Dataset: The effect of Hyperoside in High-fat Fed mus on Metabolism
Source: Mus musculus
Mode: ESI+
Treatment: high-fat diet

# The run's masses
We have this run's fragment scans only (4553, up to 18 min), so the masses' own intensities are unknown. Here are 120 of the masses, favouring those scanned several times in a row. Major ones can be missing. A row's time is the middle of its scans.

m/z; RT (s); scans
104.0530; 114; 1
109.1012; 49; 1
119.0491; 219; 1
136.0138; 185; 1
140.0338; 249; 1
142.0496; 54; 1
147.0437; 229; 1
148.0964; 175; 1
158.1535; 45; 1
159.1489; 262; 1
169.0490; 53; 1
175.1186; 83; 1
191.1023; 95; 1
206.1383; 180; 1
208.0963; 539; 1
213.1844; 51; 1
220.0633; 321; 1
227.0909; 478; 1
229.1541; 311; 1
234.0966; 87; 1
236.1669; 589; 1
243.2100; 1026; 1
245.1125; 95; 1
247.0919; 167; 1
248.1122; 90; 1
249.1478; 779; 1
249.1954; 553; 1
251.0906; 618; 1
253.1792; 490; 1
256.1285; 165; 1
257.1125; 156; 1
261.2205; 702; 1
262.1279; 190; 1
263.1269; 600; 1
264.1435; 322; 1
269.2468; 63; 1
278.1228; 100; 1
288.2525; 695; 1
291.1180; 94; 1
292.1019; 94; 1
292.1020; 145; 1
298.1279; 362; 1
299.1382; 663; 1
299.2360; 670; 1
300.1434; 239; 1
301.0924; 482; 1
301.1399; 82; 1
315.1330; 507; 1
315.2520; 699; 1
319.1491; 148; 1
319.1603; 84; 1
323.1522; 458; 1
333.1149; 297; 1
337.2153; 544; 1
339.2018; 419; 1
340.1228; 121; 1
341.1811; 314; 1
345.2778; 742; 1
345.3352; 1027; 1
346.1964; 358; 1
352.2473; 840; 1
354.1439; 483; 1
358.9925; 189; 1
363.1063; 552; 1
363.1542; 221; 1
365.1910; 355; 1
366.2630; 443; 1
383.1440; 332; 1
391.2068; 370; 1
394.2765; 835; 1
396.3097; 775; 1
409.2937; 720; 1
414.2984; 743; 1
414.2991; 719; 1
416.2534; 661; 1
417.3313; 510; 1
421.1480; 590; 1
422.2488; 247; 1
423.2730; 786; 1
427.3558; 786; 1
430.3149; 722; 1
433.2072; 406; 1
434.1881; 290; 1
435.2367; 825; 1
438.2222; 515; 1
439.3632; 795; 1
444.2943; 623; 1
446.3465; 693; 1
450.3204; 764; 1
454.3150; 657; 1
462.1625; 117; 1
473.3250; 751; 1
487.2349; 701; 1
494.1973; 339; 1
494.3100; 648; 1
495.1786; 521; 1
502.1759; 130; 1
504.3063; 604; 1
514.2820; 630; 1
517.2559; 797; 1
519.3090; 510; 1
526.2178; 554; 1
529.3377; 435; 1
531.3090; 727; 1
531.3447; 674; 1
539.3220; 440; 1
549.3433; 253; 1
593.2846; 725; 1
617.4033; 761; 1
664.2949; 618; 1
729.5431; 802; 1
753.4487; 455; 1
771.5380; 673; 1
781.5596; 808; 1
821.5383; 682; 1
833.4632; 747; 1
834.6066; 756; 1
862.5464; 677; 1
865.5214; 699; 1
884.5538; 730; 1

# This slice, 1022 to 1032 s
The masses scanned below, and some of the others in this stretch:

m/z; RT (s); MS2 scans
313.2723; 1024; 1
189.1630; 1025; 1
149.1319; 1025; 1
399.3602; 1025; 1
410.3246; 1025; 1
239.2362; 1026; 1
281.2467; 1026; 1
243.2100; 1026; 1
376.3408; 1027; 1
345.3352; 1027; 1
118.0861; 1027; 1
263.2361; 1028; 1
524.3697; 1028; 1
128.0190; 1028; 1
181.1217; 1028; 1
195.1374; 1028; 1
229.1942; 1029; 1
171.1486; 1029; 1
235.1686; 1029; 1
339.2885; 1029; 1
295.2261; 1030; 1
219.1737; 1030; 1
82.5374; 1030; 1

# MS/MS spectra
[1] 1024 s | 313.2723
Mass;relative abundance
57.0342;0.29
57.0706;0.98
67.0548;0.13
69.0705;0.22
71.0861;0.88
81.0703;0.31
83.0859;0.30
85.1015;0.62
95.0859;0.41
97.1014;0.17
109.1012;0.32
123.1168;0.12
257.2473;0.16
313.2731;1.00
Fragment formulas: 109.1012 C8H13+, 95.0859 C7H11+, 85.1015 C6H13+, 81.0703 C6H9+, 71.0861 C5H11+, 57.0706 C4H9+. [M+H-H2O]+ of MG 16:0, C19H38O4. Estimated probability 0.92.

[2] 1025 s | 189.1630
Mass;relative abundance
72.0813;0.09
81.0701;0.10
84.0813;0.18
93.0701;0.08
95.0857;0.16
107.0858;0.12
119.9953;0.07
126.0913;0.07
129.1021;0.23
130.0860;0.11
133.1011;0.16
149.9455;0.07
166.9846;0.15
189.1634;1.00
Possibly a dimer of the ion at 95.0857. Losses from the precursor: C4H8 to 133.1011. Low-mass fragments fit 133.1011 C10H13+, 107.0858 C8H11+, 95.0857 C7H11+, 93.0701 C7H9+, 81.0701 C6H9+.

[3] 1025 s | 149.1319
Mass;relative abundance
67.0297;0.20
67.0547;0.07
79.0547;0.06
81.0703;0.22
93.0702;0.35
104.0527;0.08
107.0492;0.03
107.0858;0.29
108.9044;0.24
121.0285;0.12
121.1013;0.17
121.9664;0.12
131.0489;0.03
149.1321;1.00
Assigned product ions: 121.1013 C9H13+, 107.0858 C8H11+, 93.0702 C7H9+, 81.0703 C6H9+. Composition C11H17+; not identified further. Estimated probability 1.00.

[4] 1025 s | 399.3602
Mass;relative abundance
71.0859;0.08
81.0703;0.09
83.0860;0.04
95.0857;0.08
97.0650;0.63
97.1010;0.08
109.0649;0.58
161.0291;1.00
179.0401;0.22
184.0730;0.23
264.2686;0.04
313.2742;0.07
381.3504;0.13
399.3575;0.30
Losses from the precursor: H2O to 381.3504. Low-mass fragments fit 109.0649 C7H9O+, 97.1010 C7H13+, 97.0650 C6H9O+, 81.0703 C6H9+, 71.0859 C5H11+.

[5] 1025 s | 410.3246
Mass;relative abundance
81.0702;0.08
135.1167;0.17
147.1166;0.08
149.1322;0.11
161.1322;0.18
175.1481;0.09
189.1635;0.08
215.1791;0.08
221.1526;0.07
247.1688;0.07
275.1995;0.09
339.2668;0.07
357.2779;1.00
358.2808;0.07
Fragment formulas: 357.2779 C24H37O2+, 161.1322 C12H17+, 149.1322 C11H17+, 135.1167 C10H15+. [M+NH4]+ of C24H40O4; probably Deoxycholic acid, CC(CCC(=O)O)C1CCC2C3CCC4CC(O)CCC4(C)C3CC(O)C12C or a near isomer. Estimated probability 0.84. Likely class: Steroids and steroid derivatives.
Chance of each structure for C24H40O4 [M+NH4]+:
  Deoxycholic acid, CC(CCC(=O)O)C1CCC2C3CCC4CC(O)CCC4(C)C3CC(O)C12C 0.41
  Hyodeoxycholic acid, CC(CCC(=O)O)C1CCC2C3CC(O)C4CC(O)CCC4(C)C3CCC12C 0.08
  ChenoDeoxyCholic acid, CC(CCC(=O)O)C1CCC2C3C(O)CC4CC(O)CCC4(C)C3CCC12C 0.08
  CC(CCC(=O)O)C1CCC2C3CCC4CC(O)CCC4(C)C3C(O)CC12C 0.04
  11beta,12beta-Dihydroxy-5beta-cholan-24-oic Acid, CC(CCC(=O)O)C1CCC2C3CCC4CCCCC4(C)C3C(O)C(O)C12C 0.04
  not listed 0.35

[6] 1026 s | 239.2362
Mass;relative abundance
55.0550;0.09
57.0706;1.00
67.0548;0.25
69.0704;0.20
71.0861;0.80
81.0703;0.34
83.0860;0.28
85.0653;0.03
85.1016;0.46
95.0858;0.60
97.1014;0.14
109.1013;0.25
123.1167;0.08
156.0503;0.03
Assigned product ions: 95.0858 C7H11+, 85.1016 C6H13+, 83.0860 C6H11+, 81.0703 C6H9+, 71.0861 C5H11+, 57.0706 C4H9+. Composition C16H31O+; not identified further. Estimated probability 1.00. Likely class: Fatty Acyls.

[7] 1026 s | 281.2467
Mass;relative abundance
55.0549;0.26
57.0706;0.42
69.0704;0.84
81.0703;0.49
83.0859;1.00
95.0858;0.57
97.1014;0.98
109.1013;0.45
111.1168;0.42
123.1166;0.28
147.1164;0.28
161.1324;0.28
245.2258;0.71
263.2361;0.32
Peaks explained: 97.1014 C7H13+, 83.0859 C6H11+. Composition C18H33O2+; not identified further. Estimated probability 1.00. Likely class: Fatty Acyls.

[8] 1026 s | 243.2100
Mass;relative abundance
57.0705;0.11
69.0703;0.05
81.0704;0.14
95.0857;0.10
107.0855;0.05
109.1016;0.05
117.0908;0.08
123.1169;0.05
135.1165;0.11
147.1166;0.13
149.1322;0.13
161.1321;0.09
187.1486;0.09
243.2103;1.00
Assigned ions: 149.1322 C11H17+, 81.0704 C6H9+. Composition C18H27+; not identified further. Estimated probability 1.00.

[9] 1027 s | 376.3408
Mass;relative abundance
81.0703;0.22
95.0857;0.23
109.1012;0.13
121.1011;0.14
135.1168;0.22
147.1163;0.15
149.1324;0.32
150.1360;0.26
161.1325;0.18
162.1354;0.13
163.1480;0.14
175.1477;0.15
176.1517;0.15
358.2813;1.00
Low-mass fragments fit 161.1325 C12H17+, 149.1324 C11H17+, 135.1168 C10H15+, 95.0857 C7H11+, 81.0703 C6H9+.

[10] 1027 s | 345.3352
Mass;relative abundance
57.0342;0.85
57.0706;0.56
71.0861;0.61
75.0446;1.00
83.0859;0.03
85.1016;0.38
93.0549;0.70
Fragments: 93.0549 C3H9O3+, 75.0446 C3H7O2+, 71.0861 C5H11+, 57.0342 C3H5O+. [M+H]+ of MG O-18:0, C21H44O3. Estimated probability 1.00.

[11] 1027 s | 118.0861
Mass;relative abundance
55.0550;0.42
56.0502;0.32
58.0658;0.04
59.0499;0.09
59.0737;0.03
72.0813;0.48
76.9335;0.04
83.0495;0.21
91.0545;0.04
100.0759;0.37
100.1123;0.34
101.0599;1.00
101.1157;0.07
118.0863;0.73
The precursor loses H3N (ammonia) to 101.0599, H2O (water) to 100.0759, CH2O2 (formic acid (or H2O + CO)) to 72.0813. Formula C5H11NO2, ion [M+H]+. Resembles 5-aminopentanoate (NCCCCC(=O)O) but not peak for peak; possibly an isomer. Alternative with the same formula: 3-Amino-2,2-dimethylpropanoic acid (CC(C)(CN)C(=O)O). (Organic acids and derivatives / Carboxylic acids and derivatives)

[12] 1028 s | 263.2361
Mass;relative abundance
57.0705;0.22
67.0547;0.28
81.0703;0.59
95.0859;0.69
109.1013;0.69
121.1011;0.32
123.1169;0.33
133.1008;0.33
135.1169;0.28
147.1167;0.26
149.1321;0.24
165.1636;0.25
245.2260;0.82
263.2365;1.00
Peaks explained: 245.2260 C18H29+, 109.1013 C8H13+, 95.0859 C7H11+. Composition C18H31O+; not identified further. Estimated probability 1.00. Likely class: Fatty Acyls.

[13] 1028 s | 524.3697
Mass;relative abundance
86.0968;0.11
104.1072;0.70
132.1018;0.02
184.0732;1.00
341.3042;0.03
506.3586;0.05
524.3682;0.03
Peaks explained: 506.3586 C26H53NO6P+, 184.0732 C5H15NO4P+, 104.1072 C5H14NO+, 86.0968 C5H12N+. Level 3: LPC 18:0 | C26H54NO7P | [M+H]+.

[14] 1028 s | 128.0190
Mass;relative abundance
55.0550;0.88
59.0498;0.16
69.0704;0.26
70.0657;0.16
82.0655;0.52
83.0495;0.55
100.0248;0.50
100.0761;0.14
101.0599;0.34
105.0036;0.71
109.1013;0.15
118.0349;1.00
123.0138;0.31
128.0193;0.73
Losses from the precursor: CO to 100.0248.

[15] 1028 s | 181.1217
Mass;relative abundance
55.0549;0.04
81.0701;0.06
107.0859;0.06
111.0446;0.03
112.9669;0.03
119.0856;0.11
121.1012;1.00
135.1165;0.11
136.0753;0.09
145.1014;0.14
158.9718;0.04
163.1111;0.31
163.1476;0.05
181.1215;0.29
Peaks explained: 163.1111 C11H15O+, 145.1014 C11H13+, 121.1012 C9H13+, 119.0856 C9H11+. Composition C11H17O2+; not identified further. Estimated probability 1.00.

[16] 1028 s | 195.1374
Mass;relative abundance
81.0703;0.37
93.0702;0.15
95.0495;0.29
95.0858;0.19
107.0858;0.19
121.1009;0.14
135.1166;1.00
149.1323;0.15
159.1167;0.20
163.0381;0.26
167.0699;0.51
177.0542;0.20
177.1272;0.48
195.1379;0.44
C12H19O2+; most likely C12H18O2 as [M+H]+. No structure assigned. Estimated probability 0.91. Likely class: Lactones.

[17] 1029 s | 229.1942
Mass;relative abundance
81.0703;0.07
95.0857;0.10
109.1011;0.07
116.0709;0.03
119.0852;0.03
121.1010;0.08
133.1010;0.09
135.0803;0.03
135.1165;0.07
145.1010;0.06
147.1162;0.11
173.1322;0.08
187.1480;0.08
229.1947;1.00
Losses from the precursor: C3H6 to 187.1480, C4H8 to 173.1322. Low-mass fragments fit 173.1322 C13H17+, 147.1162 C11H15+, 133.1010 C10H13+, 121.1010 C9H13+, 95.0857 C7H11+.

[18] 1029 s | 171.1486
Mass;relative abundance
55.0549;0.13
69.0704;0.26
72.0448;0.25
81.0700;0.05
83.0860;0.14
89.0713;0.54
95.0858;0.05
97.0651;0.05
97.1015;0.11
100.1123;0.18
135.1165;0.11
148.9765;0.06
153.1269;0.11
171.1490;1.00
Fragment formulas: 89.0713 C3H9N2O+, 72.0448 C3H6NO+, 69.0704 C5H9+. [M+H]+ of C9H18N2O; best candidate, uncertain: 3-Cyclohexyl-1,1-dimethylurea, CN(C)C(=O)NC1CCCCC1. Estimated probability 0.58.
Chance of each structure for C9H18N2O [M+H]+:
  3-Cyclohexyl-1,1-dimethylurea, CN(C)C(=O)NC1CCCCC1 0.58
  not listed 0.42

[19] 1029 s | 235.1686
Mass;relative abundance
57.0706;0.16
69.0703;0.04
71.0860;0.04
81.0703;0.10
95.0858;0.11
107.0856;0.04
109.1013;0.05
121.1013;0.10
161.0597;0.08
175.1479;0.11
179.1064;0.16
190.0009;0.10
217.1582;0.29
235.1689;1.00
Losses from the precursor: H2O to 217.1582, C4H8 to 179.1064, C2H4O2 to 175.1479. Assigned ions: 217.1582 C15H21O+, 179.1064 C11H15O2+, 175.1479 C13H19+, 121.1013 C9H13+, 95.0858 C7H11+, 57.0706 C4H9+. C15H23O2+; most likely C15H22O2 as [M+H]+. No structure assigned. Estimated probability 0.85.
Chance of each structure for C15H22O2 [M+H]+:
  Valerenic acid, CC(=CC1CCC(C)C2CCC(C)=C12)C(=O)O 0.48
  not listed 0.52

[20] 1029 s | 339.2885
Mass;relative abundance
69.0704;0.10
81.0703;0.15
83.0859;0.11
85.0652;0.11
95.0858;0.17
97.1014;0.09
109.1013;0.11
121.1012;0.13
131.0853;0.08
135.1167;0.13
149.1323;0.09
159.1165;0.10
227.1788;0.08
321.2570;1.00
Peaks explained: 135.1167 C10H15+, 121.1012 C9H13+, 95.0858 C7H11+, 81.0703 C6H9+. Composition C21H39O3+; not identified further. Estimated probability 0.91.

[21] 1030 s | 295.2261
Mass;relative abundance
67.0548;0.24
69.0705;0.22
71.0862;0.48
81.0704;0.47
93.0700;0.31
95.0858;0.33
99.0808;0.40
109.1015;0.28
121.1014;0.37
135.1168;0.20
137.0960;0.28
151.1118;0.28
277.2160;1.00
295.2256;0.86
Losses from the precursor: H2O to 277.2160. Peaks explained: 277.2160 C18H29O2+, 81.0704 C6H9+, 71.0862 C5H11+. A weak lead: FA 18:3;O, C18H30O3, [M+H]+. Estimated probability 0.54.

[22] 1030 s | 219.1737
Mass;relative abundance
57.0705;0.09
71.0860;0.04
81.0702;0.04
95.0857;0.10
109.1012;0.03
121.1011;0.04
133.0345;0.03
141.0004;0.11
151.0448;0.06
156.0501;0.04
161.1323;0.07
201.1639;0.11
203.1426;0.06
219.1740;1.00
Losses from the precursor: H2O to 201.1639. Assigned product ions: 201.1639 C15H21+, 161.1323 C12H17+, 95.0857 C7H11+, 57.0705 C4H9+. Composition C15H23O+; not identified further. Estimated probability 1.00.

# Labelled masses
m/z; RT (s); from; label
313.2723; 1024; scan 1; MG 16:0, C19H38O4 [M+H-H2O]+
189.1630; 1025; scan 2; not assigned
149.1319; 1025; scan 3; C11H17+
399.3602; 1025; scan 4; not assigned
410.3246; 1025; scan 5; likely Deoxycholic acid or an isomer, C24H40O4 [M+NH4]+
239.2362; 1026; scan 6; C16H31O+
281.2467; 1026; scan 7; C18H33O2+
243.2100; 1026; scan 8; C18H27+
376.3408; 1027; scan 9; not assigned
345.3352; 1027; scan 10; MG O-18:0, C21H44O3 [M+H]+
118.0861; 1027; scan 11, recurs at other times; tentatively 5-aminopentanoate or an isomer, C5H11NO2 [M+H]+ (perhaps background, or a peak's tail)
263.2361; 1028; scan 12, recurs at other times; C18H31O+ (perhaps background, or a peak's tail)
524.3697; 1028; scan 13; LPC 18:0, C26H54NO7P [M+H]+
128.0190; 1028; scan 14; not assigned
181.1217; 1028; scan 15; C11H17O2+
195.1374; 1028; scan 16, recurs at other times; probably C12H18O2 [M+H]+ (perhaps background, or a peak's tail)
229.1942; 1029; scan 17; not assigned
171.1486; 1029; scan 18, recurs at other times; tentatively 3-Cyclohexyl-1,1-dimethylurea, C9H18N2O [M+H]+ (perhaps background, or a peak's tail)
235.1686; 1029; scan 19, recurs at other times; probably C15H22O2 [M+H]+ (perhaps background, or a peak's tail)
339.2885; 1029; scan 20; C21H39O3+
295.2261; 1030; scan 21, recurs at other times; tentatively FA 18:3;O, C18H30O3 [M+H]+ (perhaps background, or a peak's tail)
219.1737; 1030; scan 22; C15H23O+
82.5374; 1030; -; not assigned